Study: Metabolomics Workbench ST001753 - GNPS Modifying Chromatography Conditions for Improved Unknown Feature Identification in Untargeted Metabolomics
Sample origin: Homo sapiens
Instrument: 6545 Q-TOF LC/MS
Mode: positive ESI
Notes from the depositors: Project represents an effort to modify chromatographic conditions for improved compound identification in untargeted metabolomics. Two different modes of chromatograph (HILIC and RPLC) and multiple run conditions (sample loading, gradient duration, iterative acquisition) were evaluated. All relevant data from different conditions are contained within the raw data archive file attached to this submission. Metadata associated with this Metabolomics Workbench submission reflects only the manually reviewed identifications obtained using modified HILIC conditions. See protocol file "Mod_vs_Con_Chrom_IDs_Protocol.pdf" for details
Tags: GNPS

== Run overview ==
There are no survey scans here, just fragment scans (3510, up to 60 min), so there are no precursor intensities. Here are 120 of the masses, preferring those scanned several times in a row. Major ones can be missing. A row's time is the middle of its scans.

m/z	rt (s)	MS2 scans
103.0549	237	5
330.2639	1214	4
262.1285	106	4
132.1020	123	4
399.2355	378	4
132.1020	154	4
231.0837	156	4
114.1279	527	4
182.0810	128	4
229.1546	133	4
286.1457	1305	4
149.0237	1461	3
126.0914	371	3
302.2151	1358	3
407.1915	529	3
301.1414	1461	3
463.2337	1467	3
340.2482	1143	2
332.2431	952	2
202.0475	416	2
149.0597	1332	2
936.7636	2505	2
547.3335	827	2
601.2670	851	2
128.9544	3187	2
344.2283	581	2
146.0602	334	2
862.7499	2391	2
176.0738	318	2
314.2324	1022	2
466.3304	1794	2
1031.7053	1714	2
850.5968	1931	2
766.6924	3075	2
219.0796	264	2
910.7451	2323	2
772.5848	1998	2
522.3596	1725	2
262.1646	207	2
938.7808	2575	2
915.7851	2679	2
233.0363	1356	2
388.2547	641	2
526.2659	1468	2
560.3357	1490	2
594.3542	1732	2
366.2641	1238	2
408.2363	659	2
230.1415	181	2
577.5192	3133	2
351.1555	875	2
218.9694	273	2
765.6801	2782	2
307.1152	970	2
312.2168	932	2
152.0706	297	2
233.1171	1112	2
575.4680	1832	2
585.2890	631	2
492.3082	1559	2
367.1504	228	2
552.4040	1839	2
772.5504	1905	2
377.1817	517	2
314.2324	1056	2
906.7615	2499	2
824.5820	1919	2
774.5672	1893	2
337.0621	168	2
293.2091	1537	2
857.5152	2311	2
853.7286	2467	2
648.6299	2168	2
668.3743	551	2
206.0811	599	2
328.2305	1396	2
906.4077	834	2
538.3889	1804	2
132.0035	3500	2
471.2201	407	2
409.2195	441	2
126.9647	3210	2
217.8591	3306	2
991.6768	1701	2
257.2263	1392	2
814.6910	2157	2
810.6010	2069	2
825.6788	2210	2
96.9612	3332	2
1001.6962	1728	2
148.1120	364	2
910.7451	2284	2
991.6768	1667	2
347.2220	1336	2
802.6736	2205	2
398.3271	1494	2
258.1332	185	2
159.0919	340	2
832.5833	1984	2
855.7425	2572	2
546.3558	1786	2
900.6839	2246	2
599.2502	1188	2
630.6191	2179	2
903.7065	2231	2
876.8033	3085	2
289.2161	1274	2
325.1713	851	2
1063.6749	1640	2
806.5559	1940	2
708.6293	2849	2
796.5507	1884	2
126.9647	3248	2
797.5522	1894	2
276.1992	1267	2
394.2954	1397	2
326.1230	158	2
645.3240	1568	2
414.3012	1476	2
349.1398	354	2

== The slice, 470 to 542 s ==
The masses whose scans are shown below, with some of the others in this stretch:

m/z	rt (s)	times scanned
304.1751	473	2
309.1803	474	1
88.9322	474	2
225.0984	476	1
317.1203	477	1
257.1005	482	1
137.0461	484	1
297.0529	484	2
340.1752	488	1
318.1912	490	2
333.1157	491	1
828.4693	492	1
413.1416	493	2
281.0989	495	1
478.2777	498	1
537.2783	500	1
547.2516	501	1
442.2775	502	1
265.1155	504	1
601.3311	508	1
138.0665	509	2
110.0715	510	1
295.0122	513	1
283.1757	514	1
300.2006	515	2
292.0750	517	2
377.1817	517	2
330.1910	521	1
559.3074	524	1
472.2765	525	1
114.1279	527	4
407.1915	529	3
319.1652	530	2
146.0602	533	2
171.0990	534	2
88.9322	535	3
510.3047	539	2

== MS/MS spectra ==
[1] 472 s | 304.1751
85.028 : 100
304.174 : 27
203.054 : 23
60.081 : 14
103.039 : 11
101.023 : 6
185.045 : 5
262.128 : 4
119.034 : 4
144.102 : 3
acylcarnitine; CAR 7:1;O2; C14H25NO6; [M+H]+. The places of the oxygens and of any double bond are not determined.
Fragment ions: 60.081 C3H10N+ | 85.028 C4H5O2+ | 101.023 C4H5O3+ | 103.039 C4H7O3+ | 203.054 C8H11O6+ | 262.128 C11H20NO6+ (loss of C3H6) | 304.174 C14H26NO6+ (precursor)

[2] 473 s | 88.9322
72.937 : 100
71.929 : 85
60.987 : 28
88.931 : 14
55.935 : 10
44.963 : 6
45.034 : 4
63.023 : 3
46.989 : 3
Likely inorganic or metal-containing ion. Estimated probability 0.80.

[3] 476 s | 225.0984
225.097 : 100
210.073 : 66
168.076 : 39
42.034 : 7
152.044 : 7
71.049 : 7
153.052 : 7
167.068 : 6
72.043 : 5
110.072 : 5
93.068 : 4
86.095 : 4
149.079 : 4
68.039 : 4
[M+H]+ of C9H12N4O3; best candidate, uncertain: Theacrine, Cn1c(=O)c2c(n(C)c1=O)n(C)c(=O)n2C. Estimated probability 0.58. Likely class: Imidazopyrimidines.
Chance of each structure for C9H12N4O3 [M+H]+: Theacrine, Cn1c(=O)c2c(n(C)c1=O)n(C)c(=O)n2C, p=58% | 8-methoxy-1,3,7-trimethylpurine-2,6-dione, COc1nc2c(c(=O)n(C)c(=O)n2C)n1C, p=9% | 8-methoxy-1,3,9-trimethylpurine-2,6-dione, COc1nc2c(=O)n(C)c(=O)n(C)c2n1C, p=5% | 2,8-dimethoxy-1,7-dimethylpurin-6-one, COc1nc2nc(OC)n(C)c2c(=O)n1C, p=3% | none of these, p=25%
Fragment ions: 42.034 C2H4N+ | 71.049 C4H7O+ | 152.044 C6H6N3O2+ (loss of C3H7NO) | 168.076 C7H10N3O2+ (loss of C2H3NO) | 210.073 C8H10N4O3+• | 225.097 C9H13N4O3+ (precursor)

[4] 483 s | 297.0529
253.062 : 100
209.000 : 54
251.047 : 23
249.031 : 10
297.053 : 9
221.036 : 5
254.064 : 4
Losses from the precursor: CO2 to 253.062, CH2O2 to 251.047. Formula candidates: C14H14ClO5+ 0.29.

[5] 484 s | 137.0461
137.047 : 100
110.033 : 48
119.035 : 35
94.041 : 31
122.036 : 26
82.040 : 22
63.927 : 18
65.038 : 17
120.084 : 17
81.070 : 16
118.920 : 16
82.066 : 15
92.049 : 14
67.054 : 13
Best ion formula, uncertain: C5H5N4O+. This spectrum alone may not be enough to confirm it.

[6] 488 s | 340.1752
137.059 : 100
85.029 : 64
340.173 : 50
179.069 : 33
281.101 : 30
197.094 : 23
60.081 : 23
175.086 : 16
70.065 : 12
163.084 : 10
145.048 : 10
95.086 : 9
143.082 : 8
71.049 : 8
C17H26NO6+; most likely C17H25NO6 as [M+H]+. No structure assigned. Estimated probability 0.77.
Fragment ions: 60.081 C3H10N+ | 70.065 C4H8N+ | 71.049 C4H7O+ | 85.029 C4H5O2+ | 95.086 C7H11+ | 137.059 C8H9O2+ | 179.069 C10H11O3+ | 281.101 C14H17O6+ (loss of C3H9N) | 340.173 C17H26NO6+ (precursor)

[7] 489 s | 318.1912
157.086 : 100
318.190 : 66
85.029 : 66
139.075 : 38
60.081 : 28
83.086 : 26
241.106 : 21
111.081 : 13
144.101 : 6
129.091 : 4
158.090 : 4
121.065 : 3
CAR 8:1;O2, C15H27NO6, [M+H]+; acylcarnitine by its class-specific fragments.
Fragment ions: 60.081 C3H10N+ | 83.086 C6H11+ | 85.029 C4H5O2+ | 111.081 C7H11O+ | 129.091 C7H13O2+ | 139.075 C8H11O2+ | 144.101 C7H14NO2+ | 157.086 C8H13O3+ | 241.106 C12H17O5+ | 318.190 C15H28NO6+ (precursor)

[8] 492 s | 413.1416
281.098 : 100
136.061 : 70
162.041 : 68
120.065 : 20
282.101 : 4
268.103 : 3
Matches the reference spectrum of N6-Threonylcarbamoyladenosine. Formula C15H20N6O8, ion [M+H]+, structure CC(O)C(NC(=O)Nc1ncnc2c1ncn2C1OC(CO)C(O)C1O)C(=O)O. Compound class: Nucleosides, nucleotides, and analogues / Purine nucleosides.
Fragment ions: 120.065 C4H10NO3+ from *NC(C(=O)O)C(C)O | 136.061 C5H6N5+ protonated adenine | 162.041 C6H4N5O+ | 281.098 C10H13N6O4+ from *n1cnc2c(NC(=O)NC(C(=O)O)C(C)O)ncnc21

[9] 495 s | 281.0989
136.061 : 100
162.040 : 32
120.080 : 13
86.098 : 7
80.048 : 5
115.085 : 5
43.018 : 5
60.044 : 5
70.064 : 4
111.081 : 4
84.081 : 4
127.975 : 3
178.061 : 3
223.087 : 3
By mass alone: 120.080 C8H10N+.

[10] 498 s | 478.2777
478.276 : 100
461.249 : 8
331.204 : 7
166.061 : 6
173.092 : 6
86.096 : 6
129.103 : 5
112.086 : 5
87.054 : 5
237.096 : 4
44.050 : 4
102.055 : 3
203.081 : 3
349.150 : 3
Losses from the precursor: NH3 to 461.249. By mass alone: 129.103 C6H13N2O+, 102.055 C4H8NO2+, 87.054 C3H7N2O+, 86.096 C5H12N+, 44.050 C2H6N+. Possible markers: 86.096 (leucine or isoleucine immonium).

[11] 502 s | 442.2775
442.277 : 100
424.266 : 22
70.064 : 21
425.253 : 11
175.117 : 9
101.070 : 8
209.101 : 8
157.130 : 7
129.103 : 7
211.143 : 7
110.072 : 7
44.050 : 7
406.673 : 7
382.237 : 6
Losses from the precursor: H2O to 424.266. By mass alone: 101.070 C4H9N2O+, 70.064 C4H8N+, 44.050 C2H6N+. Possible markers: 70.064 (proline immonium).

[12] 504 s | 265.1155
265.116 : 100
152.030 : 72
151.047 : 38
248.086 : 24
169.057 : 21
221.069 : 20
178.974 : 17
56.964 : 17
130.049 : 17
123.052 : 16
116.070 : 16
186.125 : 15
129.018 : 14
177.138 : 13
Best ion formula, uncertain: C11H18N2NaO4+.

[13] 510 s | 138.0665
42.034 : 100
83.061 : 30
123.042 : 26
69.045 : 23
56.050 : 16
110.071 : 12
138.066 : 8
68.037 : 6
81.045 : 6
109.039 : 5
Ion formula C6H8N3O+; adduct and structure open. Estimated probability 1.00.
Fragment ions: 42.034 C2H4N+ (loss of C4H4N2O) | 56.050 C3H6N+ (loss of C3H2N2O) | 69.045 C3H5N2+ (loss of C3H3NO) | 81.045 C4H5N2+ (loss of C2H3NO) | 83.061 C4H7N2+ (loss of C2HNO) | 109.039 C5H5N2O+ (loss of CH3N) | 110.071 C5H8N3+ (loss of CO) | 123.042 C5H5N3O+• | 138.066 C6H8N3O+ (precursor)

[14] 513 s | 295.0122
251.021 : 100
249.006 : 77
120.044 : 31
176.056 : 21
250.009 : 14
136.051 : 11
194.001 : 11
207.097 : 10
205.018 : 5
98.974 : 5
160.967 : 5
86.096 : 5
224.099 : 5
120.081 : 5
Losses from the precursor: CO2 to 251.021, CH2O2 to 249.006. By mass alone: 86.096 C5H12N+.

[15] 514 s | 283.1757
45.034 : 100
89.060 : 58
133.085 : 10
[M+H]+ of C12H26O7: Hexaethylene glycol, OCCOCCOCCOCCOCCOCCO. Estimated probability 0.96. Likely class: Organooxygen compounds.
Chance of each structure for C12H26O7 [M+H]+: Hexaethylene glycol, OCCOCCOCCOCCOCCOCCO, p=96% | none of these, p=4%
Fragment ions: 45.034 C2H5O+ | 89.060 C4H9O2+ from *CCOCCO | 133.085 C6H13O3+ from *CCOCCOCCO

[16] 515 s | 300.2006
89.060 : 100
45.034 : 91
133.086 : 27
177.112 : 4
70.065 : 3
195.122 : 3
Comes out with scan 15, and the two masses fit one molecule, C12H26O7, as [M+H]+ there and [M+NH4]+ here. [M+NH4]+ of C12H26O7: Hexaethylene glycol, OCCOCCOCCOCCOCCOCCO. Estimated probability 0.90.
Chance of each structure for C12H26O7 [M+NH4]+: Hexaethylene glycol, OCCOCCOCCOCCOCCOCCO, p=90% | none of these, p=10%
Fragment ions: 45.034 C2H5O+ | 89.060 C4H9O2+ from *CCOCCO | 133.086 C6H13O3+ from *CCOCCOCCO

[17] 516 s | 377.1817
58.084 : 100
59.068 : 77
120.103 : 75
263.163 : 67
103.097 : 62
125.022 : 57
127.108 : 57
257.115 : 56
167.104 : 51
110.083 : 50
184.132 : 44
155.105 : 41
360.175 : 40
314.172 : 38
By mass alone: 103.097 C3H11N4+.

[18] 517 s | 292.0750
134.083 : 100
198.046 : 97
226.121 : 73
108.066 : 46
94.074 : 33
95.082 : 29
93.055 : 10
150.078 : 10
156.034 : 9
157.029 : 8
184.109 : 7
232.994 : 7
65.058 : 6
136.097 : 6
By mass alone: 108.066 C3H10NO3+.

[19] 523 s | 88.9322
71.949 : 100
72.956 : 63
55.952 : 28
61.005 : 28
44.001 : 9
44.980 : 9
Likely inorganic or metal-containing ion. Estimated probability 0.80.

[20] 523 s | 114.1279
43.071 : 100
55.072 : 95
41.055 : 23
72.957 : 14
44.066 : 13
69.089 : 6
Best ion formula, uncertain: C7H16N+. Much of the strong signal is not assigned to this ion.

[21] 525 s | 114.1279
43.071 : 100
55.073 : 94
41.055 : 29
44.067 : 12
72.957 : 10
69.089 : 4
Best ion formula, uncertain: C7H16N+. Much of the strong signal is not assigned to this ion.

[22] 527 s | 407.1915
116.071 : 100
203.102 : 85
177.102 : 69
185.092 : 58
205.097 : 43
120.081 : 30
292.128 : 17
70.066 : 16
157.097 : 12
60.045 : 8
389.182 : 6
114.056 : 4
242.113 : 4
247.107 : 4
By mass alone: 120.081 C8H10N+, 116.071 C5H10NO2+, 70.066 C4H8N+, 60.045 C2H6NO+. Possible markers: 120.081 (phenylalanine immonium), 70.066 (proline immonium). Formula candidates: C19H27N4O6+ 0.20.

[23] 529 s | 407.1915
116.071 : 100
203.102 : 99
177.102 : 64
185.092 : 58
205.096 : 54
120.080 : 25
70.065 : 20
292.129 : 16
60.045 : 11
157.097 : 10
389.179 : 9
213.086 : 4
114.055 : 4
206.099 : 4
By mass alone: 120.080 C8H10N+, 116.071 C5H10NO2+, 70.065 C4H8N+, 60.045 C2H6NO+. Possible markers: 120.080 (phenylalanine immonium), 70.065 (proline immonium). Formula candidates: C19H27N4O6+ 0.21.

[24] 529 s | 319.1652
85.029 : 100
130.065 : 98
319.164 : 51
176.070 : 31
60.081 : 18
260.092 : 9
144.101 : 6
[M+H]+ of C17H22N2O4; best candidate, uncertain: C[N+](C)(C)CC(CC(=O)[O-])OC(=O)Cc1c[nH]c2ccccc12. Estimated probability 0.63. Likely class: Indoles and derivatives.
Chance of each structure for C17H22N2O4 [M+H]+: C[N+](C)(C)CC(CC(=O)[O-])OC(=O)Cc1c[nH]c2ccccc12, p=63% | none of these, p=37%
Fragment ions: 60.081 C3H10N+ | 85.029 C4H5O2+ | 130.065 C9H8N+ | 144.101 C7H14NO2+ | 176.070 C10H10NO2+ | 260.092 C14H14NO4+ (loss of C3H9N) | 319.164 C17H23N2O4+ (precursor)

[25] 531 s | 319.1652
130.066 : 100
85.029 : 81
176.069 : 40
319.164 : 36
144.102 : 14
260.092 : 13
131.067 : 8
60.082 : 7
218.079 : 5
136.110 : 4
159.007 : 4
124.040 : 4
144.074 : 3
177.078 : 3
[M+H]+ of C17H22N2O4; best candidate, uncertain: C[N+](C)(C)CC(CC(=O)[O-])OC(=O)Cc1c[nH]c2ccccc12. Estimated probability 0.60.
Chance of each structure for C17H22N2O4 [M+H]+: C[N+](C)(C)CC(CC(=O)[O-])OC(=O)Cc1c[nH]c2ccccc12, p=60% | none of these, p=40%
Fragment ions: 60.082 C3H10N+ | 85.029 C4H5O2+ | 130.066 C9H8N+ | 144.102 C7H14NO2+ | 176.069 C10H10NO2+ | 218.079 C12H12NO3+ | 260.092 C14H14NO4+ (loss of C3H9N) | 319.164 C17H23N2O4+ (precursor)

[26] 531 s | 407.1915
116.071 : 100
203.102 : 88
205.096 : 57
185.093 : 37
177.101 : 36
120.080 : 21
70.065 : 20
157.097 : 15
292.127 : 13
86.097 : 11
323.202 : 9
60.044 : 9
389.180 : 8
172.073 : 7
By mass alone: 120.080 C8H10N+, 116.071 C5H10NO2+, 86.097 C5H12N+, 70.065 C4H8N+, 60.044 C2H6NO+. Possible markers: 120.080 (phenylalanine immonium), 70.065 (proline immonium). Formula candidates: C19H27N4O6+ 0.18.

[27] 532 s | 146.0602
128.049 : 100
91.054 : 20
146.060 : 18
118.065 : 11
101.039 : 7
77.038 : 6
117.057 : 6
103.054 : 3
Ion formula C9H8NO+; adduct and structure open. Estimated probability 1.00. Likely class: Isoquinolines and derivatives.
Fragment ions: 77.038 C6H5+ (loss of C3H3NO) | 91.054 C7H7+ (loss of C2HNO) | 101.039 C8H5+ (loss of CH3NO) | 118.065 C8H8N+ (loss of CO) | 128.049 C9H6N+ (loss of H2O) | 146.060 C9H8NO+ (precursor)

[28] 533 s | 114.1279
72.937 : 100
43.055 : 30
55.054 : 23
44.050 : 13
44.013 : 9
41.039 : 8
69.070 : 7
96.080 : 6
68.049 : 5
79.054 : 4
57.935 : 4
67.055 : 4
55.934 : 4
C7H16N+; most likely C7H15N as [M+H]+. No structure assigned. Much of the strong signal is not assigned to this ion.

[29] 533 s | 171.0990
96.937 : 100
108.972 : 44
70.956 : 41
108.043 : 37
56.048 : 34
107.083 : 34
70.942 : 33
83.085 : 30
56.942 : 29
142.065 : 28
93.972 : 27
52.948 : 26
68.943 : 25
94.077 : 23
Losses from the precursor: CH2O2 + H2O to 107.083. By mass alone: 83.085 C6H11+.

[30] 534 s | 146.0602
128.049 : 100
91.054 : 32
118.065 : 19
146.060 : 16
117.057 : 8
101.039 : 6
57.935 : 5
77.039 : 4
Ion formula C9H8NO+; adduct and structure open. Estimated probability 1.00. Likely class: Isoquinolines and derivatives.
Fragment ions: 91.054 C7H7+ (loss of C2HNO) | 101.039 C8H5+ (loss of CH3NO) | 118.065 C8H8N+ (loss of CO) | 128.049 C9H6N+ (loss of H2O) | 146.060 C9H8NO+ (precursor)

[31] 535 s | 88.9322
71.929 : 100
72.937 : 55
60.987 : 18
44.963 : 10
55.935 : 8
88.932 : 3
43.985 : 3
Likely inorganic or metal-containing ion. Estimated probability 0.80.

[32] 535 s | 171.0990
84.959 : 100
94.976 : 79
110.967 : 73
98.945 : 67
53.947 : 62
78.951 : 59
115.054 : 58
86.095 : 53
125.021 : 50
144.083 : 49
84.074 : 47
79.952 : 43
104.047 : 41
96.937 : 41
Unknown.

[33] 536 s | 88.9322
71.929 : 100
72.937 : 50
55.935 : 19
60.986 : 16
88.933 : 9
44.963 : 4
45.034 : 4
Likely inorganic or metal-containing ion. Estimated probability 0.80.

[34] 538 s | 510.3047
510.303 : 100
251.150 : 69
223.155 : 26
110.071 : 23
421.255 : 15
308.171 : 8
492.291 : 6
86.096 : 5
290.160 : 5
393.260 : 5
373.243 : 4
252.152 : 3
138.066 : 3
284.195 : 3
Tentatively CC(C)CC(NC(=O)CNC(=O)C(CC(C)C)NC(=O)C(N)Cc1cnc[nH]1)C(=O)NC(C)C(=O)O or a related isomer (C23H39N7O6, [M+H]+). Estimated probability 0.52. Likely class: Polypeptides.
Chance of each structure for C23H39N7O6 [M+H]+: CC(C)CC(NC(=O)CNC(=O)C(CC(C)C)NC(=O)C(N)Cc1cnc[nH]1)C(=O)NC(C)C(=O)O, p=22% | CCC(C)C(NC(=O)C(N)Cc1cnc[nH]1)C(=O)NCC(=O)NC(CC(C)C)C(=O)NC(C)C(=O)O (in silico), p=3% | none of these, p=75%
Fragment ions: 86.096 C5H12N+ | 110.071 C5H8N3+ | 308.171 C14H22N5O3+ | 373.243 C17H33N4O5+ | 393.260 C19H33N6O3+ | 421.255 C20H33N6O4+ (loss of C3H7NO2) | 492.291 C23H38N7O5+ (loss of H2O) | 510.303 C23H40N7O6+ (precursor)

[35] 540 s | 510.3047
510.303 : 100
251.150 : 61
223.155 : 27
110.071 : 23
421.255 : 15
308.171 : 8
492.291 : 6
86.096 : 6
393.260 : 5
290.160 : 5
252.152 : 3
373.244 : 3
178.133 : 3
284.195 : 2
Tentatively CC(C)CC(NC(=O)CNC(=O)C(CC(C)C)NC(=O)C(N)Cc1cnc[nH]1)C(=O)NC(C)C(=O)O or a related isomer (C23H39N7O6, [M+H]+). Estimated probability 0.52. Likely class: Polypeptides.
Chance of each structure for C23H39N7O6 [M+H]+: CC(C)CC(NC(=O)CNC(=O)C(CC(C)C)NC(=O)C(N)Cc1cnc[nH]1)C(=O)NC(C)C(=O)O, p=22% | CCC(C)C(NC(=O)C(N)Cc1cnc[nH]1)C(=O)NCC(=O)NC(CC(C)C)C(=O)NC(C)C(=O)O (in silico), p=3% | none of these, p=75%
Fragment ions: 86.096 C5H12N+ | 110.071 C5H8N3+ | 178.133 C10H16N3+ | 308.171 C14H22N5O3+ | 373.244 C17H33N4O5+ | 393.260 C19H33N6O3+ | 421.255 C20H33N6O4+ (loss of C3H7NO2) | 492.291 C23H38N7O5+ (loss of H2O) | 510.303 C23H40N7O6+ (precursor)

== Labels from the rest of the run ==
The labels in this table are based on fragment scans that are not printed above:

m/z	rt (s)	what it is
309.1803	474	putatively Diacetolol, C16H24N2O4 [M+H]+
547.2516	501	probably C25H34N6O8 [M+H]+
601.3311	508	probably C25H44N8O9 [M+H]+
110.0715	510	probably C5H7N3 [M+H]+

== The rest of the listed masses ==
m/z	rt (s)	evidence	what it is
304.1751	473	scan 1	CAR 7:1;O2, C14H25NO6 [M+H]+
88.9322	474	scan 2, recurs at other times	probably an inorganic or metal-containing ion (perhaps background, or a peak's tail)
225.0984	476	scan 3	tentatively Theacrine, C9H12N4O3 [M+H]+
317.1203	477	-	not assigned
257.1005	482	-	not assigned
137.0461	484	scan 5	tentatively C5H5N4O+
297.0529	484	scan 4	not assigned
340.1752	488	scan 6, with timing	probably C17H25NO6 [M+H]+, though it may just be [M+Na]+ of the molecule that gives 318.1912 (CAR 8:1;O2)
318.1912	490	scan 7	CAR 8:1;O2, C15H27NO6 [M+H]+
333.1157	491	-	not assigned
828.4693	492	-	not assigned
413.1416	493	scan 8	putatively N6-Threonylcarbamoyladenosine, C15H20N6O8 [M+H]+
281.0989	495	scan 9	not assigned
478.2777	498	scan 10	not assigned
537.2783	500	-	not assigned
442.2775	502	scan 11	not assigned
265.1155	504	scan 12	tentatively C11H18N2NaO4+
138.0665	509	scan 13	C6H8N3O+
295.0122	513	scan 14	not assigned
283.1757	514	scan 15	Hexaethylene glycol, C12H26O7 [M+H]+, usually a lab contaminant
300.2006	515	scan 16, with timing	probably [M+NH4]+ of the molecule that gives 283.1757 (Hexaethylene glycol), usually a lab contaminant
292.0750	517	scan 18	not assigned
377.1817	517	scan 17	not assigned
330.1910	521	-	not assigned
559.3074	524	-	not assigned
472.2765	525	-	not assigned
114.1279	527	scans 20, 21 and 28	probably C7H15N [M+H]+ (the spectrum may be mixed)
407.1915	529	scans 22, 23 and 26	not assigned
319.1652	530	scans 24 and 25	tentatively C[N+](C)(C)CC(CC(=O)[O-])OC(=O)Cc1c[nH]c2ccccc12, C17H22N2O4 [M+H]+
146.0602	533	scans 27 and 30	C9H8NO+
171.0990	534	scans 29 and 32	not assigned
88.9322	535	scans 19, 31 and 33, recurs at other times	probably an inorganic or metal-containing ion (perhaps background, or a peak's tail)
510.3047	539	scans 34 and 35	tentatively CC(C)CC(NC(=O)CNC(=O)C(CC(C)C)NC(=O)C(N)Cc1cnc[nH]1)C(=O)NC(C)C(=O)O or an isomer, C23H39N7O6 [M+H]+

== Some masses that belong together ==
- At 514 s, 2 masses probably come from one molecule, Hexaethylene glycol (C12H26O7), usually a lab contaminant: 283.1757 [M+H]+ and 300.2006 [M+NH4]+.